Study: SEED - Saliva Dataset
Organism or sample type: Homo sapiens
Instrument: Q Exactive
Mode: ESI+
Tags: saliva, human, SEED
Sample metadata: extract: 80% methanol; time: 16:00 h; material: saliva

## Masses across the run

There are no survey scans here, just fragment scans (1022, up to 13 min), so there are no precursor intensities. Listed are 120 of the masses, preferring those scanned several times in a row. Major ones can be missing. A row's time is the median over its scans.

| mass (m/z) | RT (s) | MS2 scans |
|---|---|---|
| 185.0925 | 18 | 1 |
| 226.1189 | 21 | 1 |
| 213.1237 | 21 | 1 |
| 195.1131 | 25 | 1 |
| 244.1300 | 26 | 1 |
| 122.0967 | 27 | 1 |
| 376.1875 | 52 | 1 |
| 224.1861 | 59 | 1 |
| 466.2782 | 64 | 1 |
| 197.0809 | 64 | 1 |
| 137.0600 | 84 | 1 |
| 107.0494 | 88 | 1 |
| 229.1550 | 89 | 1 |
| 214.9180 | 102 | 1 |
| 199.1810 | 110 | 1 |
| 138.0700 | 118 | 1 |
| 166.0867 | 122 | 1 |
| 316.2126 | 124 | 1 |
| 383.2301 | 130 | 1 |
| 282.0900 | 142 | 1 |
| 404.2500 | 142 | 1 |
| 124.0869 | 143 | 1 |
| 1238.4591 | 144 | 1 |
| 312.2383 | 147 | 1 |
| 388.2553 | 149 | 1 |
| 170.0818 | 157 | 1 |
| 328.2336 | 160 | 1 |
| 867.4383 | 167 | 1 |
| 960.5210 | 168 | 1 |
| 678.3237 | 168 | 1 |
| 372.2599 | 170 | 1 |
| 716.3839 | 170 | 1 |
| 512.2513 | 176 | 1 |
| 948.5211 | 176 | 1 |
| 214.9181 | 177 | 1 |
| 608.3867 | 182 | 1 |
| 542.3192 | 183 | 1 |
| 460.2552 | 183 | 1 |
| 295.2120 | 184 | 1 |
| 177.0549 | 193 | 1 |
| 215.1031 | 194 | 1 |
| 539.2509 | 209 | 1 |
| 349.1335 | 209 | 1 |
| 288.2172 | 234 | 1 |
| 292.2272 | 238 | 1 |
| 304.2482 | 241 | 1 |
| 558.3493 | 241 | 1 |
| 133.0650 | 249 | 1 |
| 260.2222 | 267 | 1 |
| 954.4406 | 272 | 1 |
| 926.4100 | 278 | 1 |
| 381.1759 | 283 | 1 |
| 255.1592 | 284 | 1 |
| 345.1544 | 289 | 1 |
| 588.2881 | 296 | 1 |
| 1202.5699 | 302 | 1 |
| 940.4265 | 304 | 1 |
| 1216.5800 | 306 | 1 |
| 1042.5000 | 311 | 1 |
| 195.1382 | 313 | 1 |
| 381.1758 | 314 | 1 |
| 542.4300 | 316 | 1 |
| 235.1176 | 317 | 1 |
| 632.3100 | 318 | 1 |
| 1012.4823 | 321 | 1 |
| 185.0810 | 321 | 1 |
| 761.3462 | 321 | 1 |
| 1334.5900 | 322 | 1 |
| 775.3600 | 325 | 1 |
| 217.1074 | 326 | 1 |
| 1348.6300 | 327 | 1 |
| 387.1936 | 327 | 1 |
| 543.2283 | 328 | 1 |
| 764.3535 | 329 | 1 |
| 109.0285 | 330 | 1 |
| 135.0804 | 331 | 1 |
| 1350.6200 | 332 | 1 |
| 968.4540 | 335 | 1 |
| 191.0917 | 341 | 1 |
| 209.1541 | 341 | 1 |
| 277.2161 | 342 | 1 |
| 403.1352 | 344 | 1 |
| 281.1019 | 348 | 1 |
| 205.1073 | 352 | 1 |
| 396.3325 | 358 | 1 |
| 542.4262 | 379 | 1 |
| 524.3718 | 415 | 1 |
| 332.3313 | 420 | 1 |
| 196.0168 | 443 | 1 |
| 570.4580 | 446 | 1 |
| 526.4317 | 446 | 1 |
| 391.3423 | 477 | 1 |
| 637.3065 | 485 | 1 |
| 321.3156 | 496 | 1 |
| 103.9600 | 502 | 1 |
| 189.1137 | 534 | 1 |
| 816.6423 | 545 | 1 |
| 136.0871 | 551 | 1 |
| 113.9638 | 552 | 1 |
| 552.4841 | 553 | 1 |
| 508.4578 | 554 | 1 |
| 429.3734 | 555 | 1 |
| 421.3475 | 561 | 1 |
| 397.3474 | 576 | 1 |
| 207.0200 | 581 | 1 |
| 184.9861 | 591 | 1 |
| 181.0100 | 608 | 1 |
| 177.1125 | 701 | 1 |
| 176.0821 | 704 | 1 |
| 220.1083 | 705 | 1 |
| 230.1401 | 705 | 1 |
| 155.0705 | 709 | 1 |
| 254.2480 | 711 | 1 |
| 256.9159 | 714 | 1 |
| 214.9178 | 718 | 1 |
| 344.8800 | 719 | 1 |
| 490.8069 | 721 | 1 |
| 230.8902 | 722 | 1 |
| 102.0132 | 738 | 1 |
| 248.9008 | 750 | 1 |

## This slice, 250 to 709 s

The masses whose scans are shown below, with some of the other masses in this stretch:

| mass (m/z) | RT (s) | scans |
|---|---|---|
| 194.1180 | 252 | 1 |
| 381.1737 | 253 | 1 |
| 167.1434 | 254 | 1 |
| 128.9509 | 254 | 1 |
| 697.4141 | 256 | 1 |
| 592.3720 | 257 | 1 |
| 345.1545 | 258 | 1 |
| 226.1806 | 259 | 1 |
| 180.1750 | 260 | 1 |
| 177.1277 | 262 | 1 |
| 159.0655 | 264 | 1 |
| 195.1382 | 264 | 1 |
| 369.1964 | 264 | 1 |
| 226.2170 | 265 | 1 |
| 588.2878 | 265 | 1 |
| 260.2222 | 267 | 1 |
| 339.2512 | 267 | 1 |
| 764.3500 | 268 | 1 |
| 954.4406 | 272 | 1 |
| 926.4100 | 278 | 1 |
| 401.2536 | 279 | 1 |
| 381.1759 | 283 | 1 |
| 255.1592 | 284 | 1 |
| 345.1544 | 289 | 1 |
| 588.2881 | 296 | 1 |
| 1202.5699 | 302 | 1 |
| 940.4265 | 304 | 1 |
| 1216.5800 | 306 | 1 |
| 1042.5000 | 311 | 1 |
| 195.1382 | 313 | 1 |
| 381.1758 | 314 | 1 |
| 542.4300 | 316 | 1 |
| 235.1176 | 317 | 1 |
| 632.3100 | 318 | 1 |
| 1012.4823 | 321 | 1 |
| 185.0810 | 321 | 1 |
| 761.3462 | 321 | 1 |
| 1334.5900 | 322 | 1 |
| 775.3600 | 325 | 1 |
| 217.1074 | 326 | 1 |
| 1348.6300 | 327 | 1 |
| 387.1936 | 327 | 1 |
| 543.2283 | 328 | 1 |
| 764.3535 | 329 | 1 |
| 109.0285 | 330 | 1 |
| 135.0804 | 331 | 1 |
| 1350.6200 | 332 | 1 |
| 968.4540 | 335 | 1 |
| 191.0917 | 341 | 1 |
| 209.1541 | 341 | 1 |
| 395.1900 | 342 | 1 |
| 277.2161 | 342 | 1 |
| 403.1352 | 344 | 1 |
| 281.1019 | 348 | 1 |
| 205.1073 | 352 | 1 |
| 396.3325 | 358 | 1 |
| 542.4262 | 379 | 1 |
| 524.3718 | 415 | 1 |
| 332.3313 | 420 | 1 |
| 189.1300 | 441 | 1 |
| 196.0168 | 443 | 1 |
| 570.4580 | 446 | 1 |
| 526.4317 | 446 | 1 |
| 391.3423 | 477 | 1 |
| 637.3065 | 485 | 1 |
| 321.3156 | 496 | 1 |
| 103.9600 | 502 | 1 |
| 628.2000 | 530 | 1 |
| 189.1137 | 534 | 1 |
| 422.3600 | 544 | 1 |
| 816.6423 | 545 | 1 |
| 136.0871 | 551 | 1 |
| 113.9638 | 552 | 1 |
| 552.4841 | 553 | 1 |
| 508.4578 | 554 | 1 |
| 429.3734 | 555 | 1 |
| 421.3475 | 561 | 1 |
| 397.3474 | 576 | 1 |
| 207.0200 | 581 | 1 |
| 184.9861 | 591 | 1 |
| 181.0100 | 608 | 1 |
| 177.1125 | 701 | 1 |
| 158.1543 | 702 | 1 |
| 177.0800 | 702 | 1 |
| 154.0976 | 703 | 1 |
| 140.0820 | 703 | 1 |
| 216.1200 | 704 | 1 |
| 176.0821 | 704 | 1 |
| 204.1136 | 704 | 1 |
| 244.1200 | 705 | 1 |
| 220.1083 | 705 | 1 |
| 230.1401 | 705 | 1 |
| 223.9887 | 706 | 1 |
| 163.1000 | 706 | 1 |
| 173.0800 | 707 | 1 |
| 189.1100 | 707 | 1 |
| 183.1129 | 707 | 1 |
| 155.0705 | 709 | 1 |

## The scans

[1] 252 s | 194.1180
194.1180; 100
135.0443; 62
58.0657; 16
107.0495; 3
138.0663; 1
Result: Tentatively (4-carboxyphenyl)methyl-trimethylazanium, C[N+](C)(C)Cc1ccc(C(=O)O)cc1 (C11H16NO2, [M]+).
Fragment ions:
58.0657 C3H8N+ (loss of C8H8O2)
107.0495 C7H7O+ (loss of C4H9NO)
135.0443 C8H7O2+ (loss of C3H9N)
194.1180 C11H16NO2+ precursor
Candidates for C11H16NO2 [M]+, with the chance of each:
(4-carboxyphenyl)methyl-trimethylazanium, C[N+](C)(C)Cc1ccc(C(=O)O)cc1, p=58%
(3-carboxyphenyl)methyl-trimethylazanium, C[N+](C)(C)Cc1cccc(C(=O)O)c1, p=6%
not listed, p=36%

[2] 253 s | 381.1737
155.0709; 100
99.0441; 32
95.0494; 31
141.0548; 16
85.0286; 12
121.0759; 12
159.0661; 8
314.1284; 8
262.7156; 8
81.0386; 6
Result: C16H29O10+; most likely C16H28O10 as [M+H]+. No structure assigned.
Fragment ions:
85.0286 C4H5O2+
95.0494 C6H7O+
99.0441 C5H7O2+
141.0548 C7H9O3+
155.0709 C8H11O3+
159.0661 C7H11O4+

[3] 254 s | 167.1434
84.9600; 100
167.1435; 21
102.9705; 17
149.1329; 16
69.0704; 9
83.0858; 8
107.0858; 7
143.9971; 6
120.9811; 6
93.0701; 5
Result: Ion formula C11H19O+; adduct and structure open. Some main peaks are unassigned, so the spectrum may be mixed.

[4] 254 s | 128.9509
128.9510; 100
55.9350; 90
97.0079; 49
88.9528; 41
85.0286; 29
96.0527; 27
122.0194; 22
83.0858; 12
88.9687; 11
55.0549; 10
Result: Likely inorganic or metal-containing ion. A better scan would help confirm this.

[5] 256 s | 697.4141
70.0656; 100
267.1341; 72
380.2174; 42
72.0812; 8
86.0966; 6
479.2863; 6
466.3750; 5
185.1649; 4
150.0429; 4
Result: Low-mass fragments fit 86.0966 C5H12N+, 72.0812 C4H10N+, 70.0656 C4H8N+. Often a marker: 70.0656 (proline immonium); isomers are possible.

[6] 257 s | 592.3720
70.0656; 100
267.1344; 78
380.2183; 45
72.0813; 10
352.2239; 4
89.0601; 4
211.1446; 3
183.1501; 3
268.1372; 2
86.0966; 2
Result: Low-mass fragments fit 72.0813 C4H10N+, 70.0656 C4H8N+. Often a marker: 70.0656 (proline immonium); isomers are possible.

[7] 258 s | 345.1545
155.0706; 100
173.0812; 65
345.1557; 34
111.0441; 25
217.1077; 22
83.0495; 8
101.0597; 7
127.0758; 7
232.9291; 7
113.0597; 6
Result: Ion formula probably C16H25O8+.
Fragment ions:
83.0495 C5H7O+
101.0597 C5H9O2+
111.0441 C6H7O2+
113.0597 C6H9O2+
127.0758 C7H11O2+
155.0706 C8H11O3+ (loss of C8H14O5)
173.0812 C8H13O4+ (loss of C8H12O4)
217.1077 C10H17O5+ (loss of C6H8O3)
345.1557 C16H25O8+ precursor

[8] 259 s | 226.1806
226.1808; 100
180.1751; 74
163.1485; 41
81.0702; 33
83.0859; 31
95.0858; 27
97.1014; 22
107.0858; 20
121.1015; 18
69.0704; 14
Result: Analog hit: FA 13:1;O2 | [M+H-H2O]+ | delta -0.9840 | +HN -O. Ion formula C13H24NO2+. Suggests O replaced by NH (such as acid to amide). The formula is firmer than the structure.
Fragment ions:
69.0704 C5H9+ (loss of C8H15NO2)
81.0702 C6H9+ (loss of C7H15NO2)
83.0859 C6H11+ (loss of C7H13NO2)
95.0858 C7H11+ (loss of C6H13NO2)
97.1014 C7H13+ (loss of C6H11NO2)
107.0858 C8H11+ (loss of C5H13NO2)
121.1015 C9H13+ (loss of C4H11NO2)
163.1485 C12H19+ (loss of CH5NO2)
180.1751 C12H22N+ (loss of CH2O2)
226.1808 C13H24NO2+ precursor

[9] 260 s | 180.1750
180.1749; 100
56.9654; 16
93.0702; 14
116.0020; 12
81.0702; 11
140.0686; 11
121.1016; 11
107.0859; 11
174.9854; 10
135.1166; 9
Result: Ion formula C12H22N+; adduct and structure open. May be an in-source fragment.
Fragment ions:
81.0702 C6H9+ (loss of C6H13N)
93.0702 C7H9+ (loss of C5H13N)
107.0859 C8H11+ (loss of C4H11N)
121.1016 C9H13+ (loss of C3H9N)
135.1166 C10H15+ (loss of C2H7N)
180.1749 C12H22N+ precursor

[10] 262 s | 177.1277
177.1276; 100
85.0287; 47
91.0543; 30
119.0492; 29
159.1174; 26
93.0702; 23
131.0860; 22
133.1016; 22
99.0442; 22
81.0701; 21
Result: Ion formula C12H17O+; adduct and structure open.
Fragment ions:
81.0701 C6H9+ (loss of C6H8O)
91.0543 C7H7+ (loss of C5H10O)
93.0702 C7H9+ (loss of C5H8O)
119.0492 C8H7O+ (loss of C4H10)
131.0860 C10H11+ (loss of C2H6O)
133.1016 C10H13+ (loss of C2H4O)
159.1174 C12H15+ (loss of H2O)
177.1276 C12H17O+ precursor

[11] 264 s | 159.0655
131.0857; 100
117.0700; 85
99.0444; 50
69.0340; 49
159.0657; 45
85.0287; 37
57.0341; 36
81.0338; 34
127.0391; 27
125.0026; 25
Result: Ion formula C7H11O4+; adduct and structure open.
Fragment ions:
57.0341 C3H5O+ (loss of C4H6O3)
69.0340 C4H5O+ (loss of C3H6O3)
81.0338 C5H5O+ (loss of C2H6O3)
85.0287 C4H5O2+ (loss of C3H6O2)
99.0444 C5H7O2+ (loss of C2H4O2)
127.0391 C6H7O3+ (loss of CH4O)
159.0657 C7H11O4+ precursor

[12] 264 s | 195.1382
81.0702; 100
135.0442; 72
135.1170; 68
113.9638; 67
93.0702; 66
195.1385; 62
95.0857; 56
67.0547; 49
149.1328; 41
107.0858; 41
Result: Ion formula C12H19O2+; adduct and structure open.
Fragment ions:
67.0547 C5H7+ (loss of C7H12O2)
81.0702 C6H9+ (loss of C6H10O2)
93.0702 C7H9+ (loss of C5H10O2)
95.0857 C7H11+ (loss of C5H8O2)
107.0858 C8H11+ (loss of C4H8O2)
135.1170 C10H15+ (loss of C2H4O2)
149.1328 C11H17+ (loss of CH2O2)
195.1385 C12H19O2+ precursor

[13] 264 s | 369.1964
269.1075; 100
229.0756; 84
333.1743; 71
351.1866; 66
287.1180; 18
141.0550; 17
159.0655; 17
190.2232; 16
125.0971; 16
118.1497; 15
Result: Precursor loses H2O to 351.1866. Low-mass fragments fit 141.0550 C7H9O3+, 125.0971 C8H13O+. Ranked ion formulas (unconfirmed): C17H29N4O3S+ 0.35; C16H35O5P2+ 0.16.

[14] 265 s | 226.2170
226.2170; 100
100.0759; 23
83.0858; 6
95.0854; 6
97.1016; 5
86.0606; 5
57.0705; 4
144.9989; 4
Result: Ion formula C14H28NO+; adduct and structure open.
Fragment ions:
57.0705 C4H9+ (loss of C10H19NO)
83.0858 C6H11+ (loss of C8H17NO)
86.0606 C4H8NO+ (loss of C10H20)
95.0854 C7H11+ (loss of C7H17NO)
97.1016 C7H13+ (loss of C7H15NO)
100.0759 C5H10NO+ (loss of C9H18)
226.2170 C14H28NO+ precursor

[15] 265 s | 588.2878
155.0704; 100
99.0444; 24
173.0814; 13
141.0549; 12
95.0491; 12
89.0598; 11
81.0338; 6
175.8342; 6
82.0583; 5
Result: Ranked ion formulas (unconfirmed): C24H46NO15+ 0.68. If right, neutral C24H42O15, [M+NH4]+. Under C24H46NO15+: peaks explained: 173.0814 C8H13O4+, 155.0704 C8H11O3+, 141.0549 C7H9O3+, 99.0444 C5H7O2+, 95.0491 C6H7O+, 89.0598 C4H9O2+, 81.0338 C5H5O+.

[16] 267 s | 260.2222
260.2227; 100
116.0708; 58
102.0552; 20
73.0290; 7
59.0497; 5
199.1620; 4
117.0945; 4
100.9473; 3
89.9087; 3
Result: Likely CCCCCCCCCCNC(C(=O)O)C(C)O or a close isomer (C14H29NO3, [M+H]+).
Fragment ions:
59.0497 C3H7O+
73.0290 C3H5O2+ (loss of C11H25NO)
102.0552 C4H8NO2+ (loss of C10H22O)
116.0708 C5H10NO2+ (loss of C9H20O)
260.2227 C14H30NO3+ precursor
Candidates for C14H29NO3 [M+H]+, with the chance of each:
CCCCCCCCCCNC(C(=O)O)C(C)O, p=41%
CCCCCCCCC(C)NC(C(=O)O)C(C)O, p=4%
not listed, p=55%

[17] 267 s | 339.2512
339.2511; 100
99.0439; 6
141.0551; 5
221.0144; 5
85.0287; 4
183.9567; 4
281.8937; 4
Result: C18H36NaO4+; most likely C18H36O4 as [M+Na]+. No structure assigned.

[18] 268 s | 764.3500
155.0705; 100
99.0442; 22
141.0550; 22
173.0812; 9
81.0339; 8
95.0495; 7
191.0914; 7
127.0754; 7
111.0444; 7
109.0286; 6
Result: Low-mass fragments fit 155.0705 C8H11O3+, 141.0550 C7H9O3+, 111.0444 C6H7O2+, 109.0286 C6H5O2+, 99.0442 C5H7O2+, 95.0495 C6H7O+, 81.0339 C5H5O+.

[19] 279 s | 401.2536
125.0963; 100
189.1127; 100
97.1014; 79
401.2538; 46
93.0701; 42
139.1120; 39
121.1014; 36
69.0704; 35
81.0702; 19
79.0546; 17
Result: C21H37O7+; most likely C21H36O7 as [M+H]+. No structure assigned.
Fragment ions:
69.0704 C5H9+
79.0546 C6H7+
81.0702 C6H9+
93.0701 C7H9+
97.1014 C7H13+
121.1014 C9H13+
125.0963 C8H13O+
139.1120 C9H15O+
189.1127 C9H17O4+
401.2538 C21H37O7+ precursor
Candidates for C21H36O7 [M+H]+, with the chance of each:
Bonactin, CCC(O)CC1CCC(C(C)C(=O)OC(C)CC2CCC(C(C)C(=O)O)O2)O1, p=10%
not listed, p=90%

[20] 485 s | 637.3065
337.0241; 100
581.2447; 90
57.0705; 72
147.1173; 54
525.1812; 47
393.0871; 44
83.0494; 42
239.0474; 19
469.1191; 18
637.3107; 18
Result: Tentatively CC(C)(C)c1ccc(OP2(=O)OCC3(CO2)COP(=O)(Oc2ccc(C(C)(C)C)cc2C(C)(C)C)OC3)c(C(C)(C)C)c1 (C33H50O8P2, [M+H]+). Class: Organic phosphoric acids and derivatives.
Fragment ions:
57.0705 C4H9+
83.0494 C5H7O+
147.1173 C11H15+
239.0474 C11H12O4P+
337.0241 C11H15O8P2+
393.0871 C15H23O8P2+
469.1191 C21H27O8P2+ (loss of C12H24)
525.1812 C25H35O8P2+ (loss of C8H16)
581.2447 C29H43O8P2+ (loss of C4H8)
637.3107 C33H51O8P2+ precursor
Candidates for C33H50O8P2 [M+H]+, with the chance of each:
CC(C)(C)c1ccc(OP2(=O)OCC3(CO2)COP(=O)(Oc2ccc(C(C)(C)C)cc2C(C)(C)C)OC3)c(C(C)(C)C)c1, p=65%
not listed, p=35%

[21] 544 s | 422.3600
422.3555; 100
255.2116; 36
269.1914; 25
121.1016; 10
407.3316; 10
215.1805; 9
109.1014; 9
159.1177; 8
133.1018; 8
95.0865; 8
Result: Low-mass fragments fit 159.1177 C12H15+, 133.1018 C10H13+, 121.1016 C9H13+, 109.1014 C8H13+.

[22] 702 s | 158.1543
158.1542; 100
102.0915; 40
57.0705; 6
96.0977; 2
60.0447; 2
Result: Tentatively N,N-dibutylformamide, CCCCN(C=O)CCCC (C9H19NO, [M+H]+).
Fragment ions:
57.0705 C4H9+ (loss of C5H11NO)
60.0447 C2H6NO+ (loss of C7H14)
102.0915 C5H12NO+ (loss of C4H8)
158.1542 C9H20NO+ precursor
Candidates for C9H19NO [M+H]+, with the chance of each:
N,N-dibutylformamide, CCCCN(C=O)CCCC, p=51%
not listed, p=49%

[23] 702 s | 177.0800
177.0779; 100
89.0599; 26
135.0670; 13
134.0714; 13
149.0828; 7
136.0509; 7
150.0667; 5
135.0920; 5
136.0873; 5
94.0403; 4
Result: C8H9N4O+; most likely C8H8N4O as [M+H]+. No structure assigned.
Fragment ions:
94.0403 C4H4N3+ (loss of C4H5NO)
134.0714 C7H8N3+ (loss of HNCO)
135.0670 C6H7N4+ (loss of C2H2O)
136.0509 C6H6N3O+ (loss of C2H3N)
149.0828 C7H9N4+ (loss of CO)
150.0667 C7H8N3O+ (loss of HCN)
177.0779 C8H9N4O+ precursor

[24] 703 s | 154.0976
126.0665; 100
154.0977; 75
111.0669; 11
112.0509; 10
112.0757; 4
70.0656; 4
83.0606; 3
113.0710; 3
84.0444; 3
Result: C7H12N3O+; most likely C7H11N3O as [M+H]+. No structure assigned.
Fragment ions:
112.0509 C4H6N3O+ (loss of C3H6)
112.0757 C6H10NO+ (loss of CH2N2)
126.0665 C5H8N3O+ (loss of C2H4)
154.0977 C7H12N3O+ precursor
Candidates for C7H11N3O [M+H]+, with the chance of each:
4-ethoxy-6-methylpyrimidin-2-amine, CCOc1cc(C)nc(N)n1, p=12%
not listed, p=88%

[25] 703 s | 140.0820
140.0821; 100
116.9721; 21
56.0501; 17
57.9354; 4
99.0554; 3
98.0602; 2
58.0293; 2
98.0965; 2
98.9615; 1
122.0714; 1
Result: C6H10N3O+; most likely C6H9N3O as [M+H]+. No structure assigned.

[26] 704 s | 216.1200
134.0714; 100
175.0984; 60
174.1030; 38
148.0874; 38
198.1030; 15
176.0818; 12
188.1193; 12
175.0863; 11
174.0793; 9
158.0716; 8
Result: No annotation.

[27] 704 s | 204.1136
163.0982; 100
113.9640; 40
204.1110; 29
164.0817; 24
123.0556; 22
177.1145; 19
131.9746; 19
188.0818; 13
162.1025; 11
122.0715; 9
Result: Ion formula probably C11H14N3O+. This spectrum alone may not be enough to confirm it.

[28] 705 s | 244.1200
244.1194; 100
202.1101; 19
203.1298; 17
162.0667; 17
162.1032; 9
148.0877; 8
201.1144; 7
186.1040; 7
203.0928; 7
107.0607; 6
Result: Precursor loses C2H2O to 202.1101, HNCO to 201.1144. Low-mass fragments fit 107.0607 C6H7N2+.

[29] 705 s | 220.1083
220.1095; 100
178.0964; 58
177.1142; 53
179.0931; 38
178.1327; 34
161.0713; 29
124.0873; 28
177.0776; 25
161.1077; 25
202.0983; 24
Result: Ion formula probably C11H14N3O2+. This ion alone may not settle the call.

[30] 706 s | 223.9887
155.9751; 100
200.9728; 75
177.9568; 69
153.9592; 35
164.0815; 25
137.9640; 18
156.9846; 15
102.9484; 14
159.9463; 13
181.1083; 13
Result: Likely inorganic or metal-containing ion.

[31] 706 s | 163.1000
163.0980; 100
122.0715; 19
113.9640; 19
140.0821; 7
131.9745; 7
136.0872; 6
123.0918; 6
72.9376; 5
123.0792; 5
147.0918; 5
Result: Low-mass fragments fit 136.0872 C7H10N3+, 122.0715 C6H8N3+.

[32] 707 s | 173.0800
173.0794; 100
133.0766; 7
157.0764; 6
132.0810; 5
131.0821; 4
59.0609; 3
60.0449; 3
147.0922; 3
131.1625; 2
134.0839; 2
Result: Ion formula probably C7H10N4Na+. This ion alone may not settle the call.

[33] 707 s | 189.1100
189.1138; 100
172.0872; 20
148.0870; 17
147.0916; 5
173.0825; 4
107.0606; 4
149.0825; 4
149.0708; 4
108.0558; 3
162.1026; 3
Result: Low-mass fragments fit 108.0558 C5H6N3+, 107.0606 C6H7N2+.

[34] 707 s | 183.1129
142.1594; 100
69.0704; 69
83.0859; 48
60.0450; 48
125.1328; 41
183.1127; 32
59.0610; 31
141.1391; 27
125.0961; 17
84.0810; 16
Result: Ion formula probably C9H15N2O2+.
Fragment ions:
59.0610 C2H7N2+ (loss of C7H8O2)
60.0450 C2H6NO+ (loss of C7H9NO)
69.0704 C5H9+ (loss of C4H6N2O2)
83.0859 C6H11+ (loss of C3H4N2O2)
84.0810 C5H10N+ (loss of C4H5NO2)
125.0961 C8H13O+ (loss of CH2N2O)
183.1127 C9H15N2O2+ precursor

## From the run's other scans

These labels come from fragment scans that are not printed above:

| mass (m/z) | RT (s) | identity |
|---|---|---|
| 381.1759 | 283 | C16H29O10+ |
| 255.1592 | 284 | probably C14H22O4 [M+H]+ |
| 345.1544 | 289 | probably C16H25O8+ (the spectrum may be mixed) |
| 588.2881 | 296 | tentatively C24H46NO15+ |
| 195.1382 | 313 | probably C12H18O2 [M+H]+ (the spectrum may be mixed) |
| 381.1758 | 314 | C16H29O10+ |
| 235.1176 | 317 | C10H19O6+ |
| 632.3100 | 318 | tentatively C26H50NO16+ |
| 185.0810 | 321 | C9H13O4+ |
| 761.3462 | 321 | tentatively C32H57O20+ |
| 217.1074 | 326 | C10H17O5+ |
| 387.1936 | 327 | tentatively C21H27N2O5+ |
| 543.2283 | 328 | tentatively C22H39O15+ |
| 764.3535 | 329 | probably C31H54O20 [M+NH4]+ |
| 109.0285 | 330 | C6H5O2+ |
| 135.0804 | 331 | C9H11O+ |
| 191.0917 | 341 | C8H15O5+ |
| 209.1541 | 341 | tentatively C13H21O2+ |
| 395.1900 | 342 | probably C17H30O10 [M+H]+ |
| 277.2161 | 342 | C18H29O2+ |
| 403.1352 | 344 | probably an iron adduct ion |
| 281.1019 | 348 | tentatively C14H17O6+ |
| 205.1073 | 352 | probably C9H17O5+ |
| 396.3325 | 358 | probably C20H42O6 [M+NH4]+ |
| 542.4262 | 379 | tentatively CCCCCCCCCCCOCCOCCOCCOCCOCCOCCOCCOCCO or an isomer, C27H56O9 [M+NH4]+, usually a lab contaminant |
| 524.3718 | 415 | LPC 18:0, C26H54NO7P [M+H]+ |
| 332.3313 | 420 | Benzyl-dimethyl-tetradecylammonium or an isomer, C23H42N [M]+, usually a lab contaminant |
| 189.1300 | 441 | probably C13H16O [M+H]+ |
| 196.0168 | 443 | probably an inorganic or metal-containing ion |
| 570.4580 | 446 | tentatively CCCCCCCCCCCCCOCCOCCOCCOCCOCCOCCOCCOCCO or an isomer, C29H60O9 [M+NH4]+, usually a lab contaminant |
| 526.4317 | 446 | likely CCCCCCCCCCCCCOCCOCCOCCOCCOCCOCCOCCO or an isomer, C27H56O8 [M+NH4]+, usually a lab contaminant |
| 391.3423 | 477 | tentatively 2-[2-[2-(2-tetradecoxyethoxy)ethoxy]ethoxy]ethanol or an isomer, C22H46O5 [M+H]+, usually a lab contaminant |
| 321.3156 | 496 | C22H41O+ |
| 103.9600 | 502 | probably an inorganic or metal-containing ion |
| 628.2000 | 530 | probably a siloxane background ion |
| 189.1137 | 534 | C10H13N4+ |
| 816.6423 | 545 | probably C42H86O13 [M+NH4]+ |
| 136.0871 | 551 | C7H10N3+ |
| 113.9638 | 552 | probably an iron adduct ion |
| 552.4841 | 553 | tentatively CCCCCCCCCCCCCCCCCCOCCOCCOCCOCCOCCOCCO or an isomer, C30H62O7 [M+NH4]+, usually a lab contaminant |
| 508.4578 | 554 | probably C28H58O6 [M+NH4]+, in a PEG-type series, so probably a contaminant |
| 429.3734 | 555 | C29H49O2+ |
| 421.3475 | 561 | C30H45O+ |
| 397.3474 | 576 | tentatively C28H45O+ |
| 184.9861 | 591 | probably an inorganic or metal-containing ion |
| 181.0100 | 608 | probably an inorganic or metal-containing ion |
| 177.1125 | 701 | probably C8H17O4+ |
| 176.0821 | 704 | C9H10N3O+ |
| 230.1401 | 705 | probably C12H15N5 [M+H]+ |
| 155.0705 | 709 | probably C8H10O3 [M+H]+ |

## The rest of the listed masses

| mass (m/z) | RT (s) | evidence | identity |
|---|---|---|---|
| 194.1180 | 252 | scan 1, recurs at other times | tentatively (4-carboxyphenyl)methyl-trimethylazanium, C11H16NO2 [M]+, usually a lab contaminant (perhaps background, or a peak's tail) |
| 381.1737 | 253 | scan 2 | probably C16H28O10 [M+H]+ |
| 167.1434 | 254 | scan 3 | probably C11H19O+ (the spectrum may be mixed) |
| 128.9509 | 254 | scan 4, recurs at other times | probably an inorganic or metal-containing ion (perhaps background, or a peak's tail) |
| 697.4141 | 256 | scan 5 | unknown |
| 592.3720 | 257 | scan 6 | unknown |
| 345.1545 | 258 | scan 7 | tentatively C16H25O8+ |
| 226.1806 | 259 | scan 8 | C13H24NO2+ |
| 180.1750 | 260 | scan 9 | C12H22N+ |
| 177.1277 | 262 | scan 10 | C12H17O+ |
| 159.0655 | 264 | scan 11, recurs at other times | C7H11O4+ (perhaps background, or a peak's tail) |
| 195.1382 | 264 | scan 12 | C12H19O2+ |
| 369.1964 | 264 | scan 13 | unknown |
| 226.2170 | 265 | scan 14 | C14H28NO+ |
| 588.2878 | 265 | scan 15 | unknown |
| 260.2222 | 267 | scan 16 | likely CCCCCCCCCCNC(C(=O)O)C(C)O or an isomer, C14H29NO3 [M+H]+ |
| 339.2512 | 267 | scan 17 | probably C18H36O4 [M+Na]+ |
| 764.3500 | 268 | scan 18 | unknown |
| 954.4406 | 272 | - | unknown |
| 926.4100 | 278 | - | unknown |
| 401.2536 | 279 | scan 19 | probably C21H36O7 [M+H]+ |
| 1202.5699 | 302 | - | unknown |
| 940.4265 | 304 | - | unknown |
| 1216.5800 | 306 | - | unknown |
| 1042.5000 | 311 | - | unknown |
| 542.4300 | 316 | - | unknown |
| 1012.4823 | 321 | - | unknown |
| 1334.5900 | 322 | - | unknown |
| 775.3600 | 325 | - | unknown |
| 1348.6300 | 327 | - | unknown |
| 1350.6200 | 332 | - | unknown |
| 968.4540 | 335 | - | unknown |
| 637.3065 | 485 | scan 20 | tentatively CC(C)(C)c1ccc(OP2(=O)OCC3(CO2)COP(=O)(Oc2ccc(C(C)(C)C)cc2C(C)(C)C)OC3)c(C(C)(C)C)c1, C33H50O8P2 [M+H]+, usually a lab contaminant |
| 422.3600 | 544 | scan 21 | unknown |
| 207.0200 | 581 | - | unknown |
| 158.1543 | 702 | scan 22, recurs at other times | tentatively N,N-dibutylformamide, C9H19NO [M+H]+, usually a lab contaminant (perhaps background, or a peak's tail) |
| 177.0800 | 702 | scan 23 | probably C8H8N4O [M+H]+ |
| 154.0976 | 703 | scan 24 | probably C7H11N3O [M+H]+ |
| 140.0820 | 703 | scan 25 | probably C6H9N3O [M+H]+ |
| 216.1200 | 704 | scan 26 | unknown |
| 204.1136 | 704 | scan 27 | tentatively C11H14N3O+ |
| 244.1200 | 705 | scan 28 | unknown |
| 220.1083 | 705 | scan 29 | tentatively C11H14N3O2+ |
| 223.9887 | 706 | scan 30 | probably an inorganic or metal-containing ion |
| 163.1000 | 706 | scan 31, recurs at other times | unknown (perhaps background, or a peak's tail) |
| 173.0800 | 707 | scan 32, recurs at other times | tentatively C7H10N4Na+ (perhaps background, or a peak's tail) |
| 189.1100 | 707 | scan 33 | unknown |
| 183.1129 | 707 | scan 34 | tentatively C9H15N2O2+ |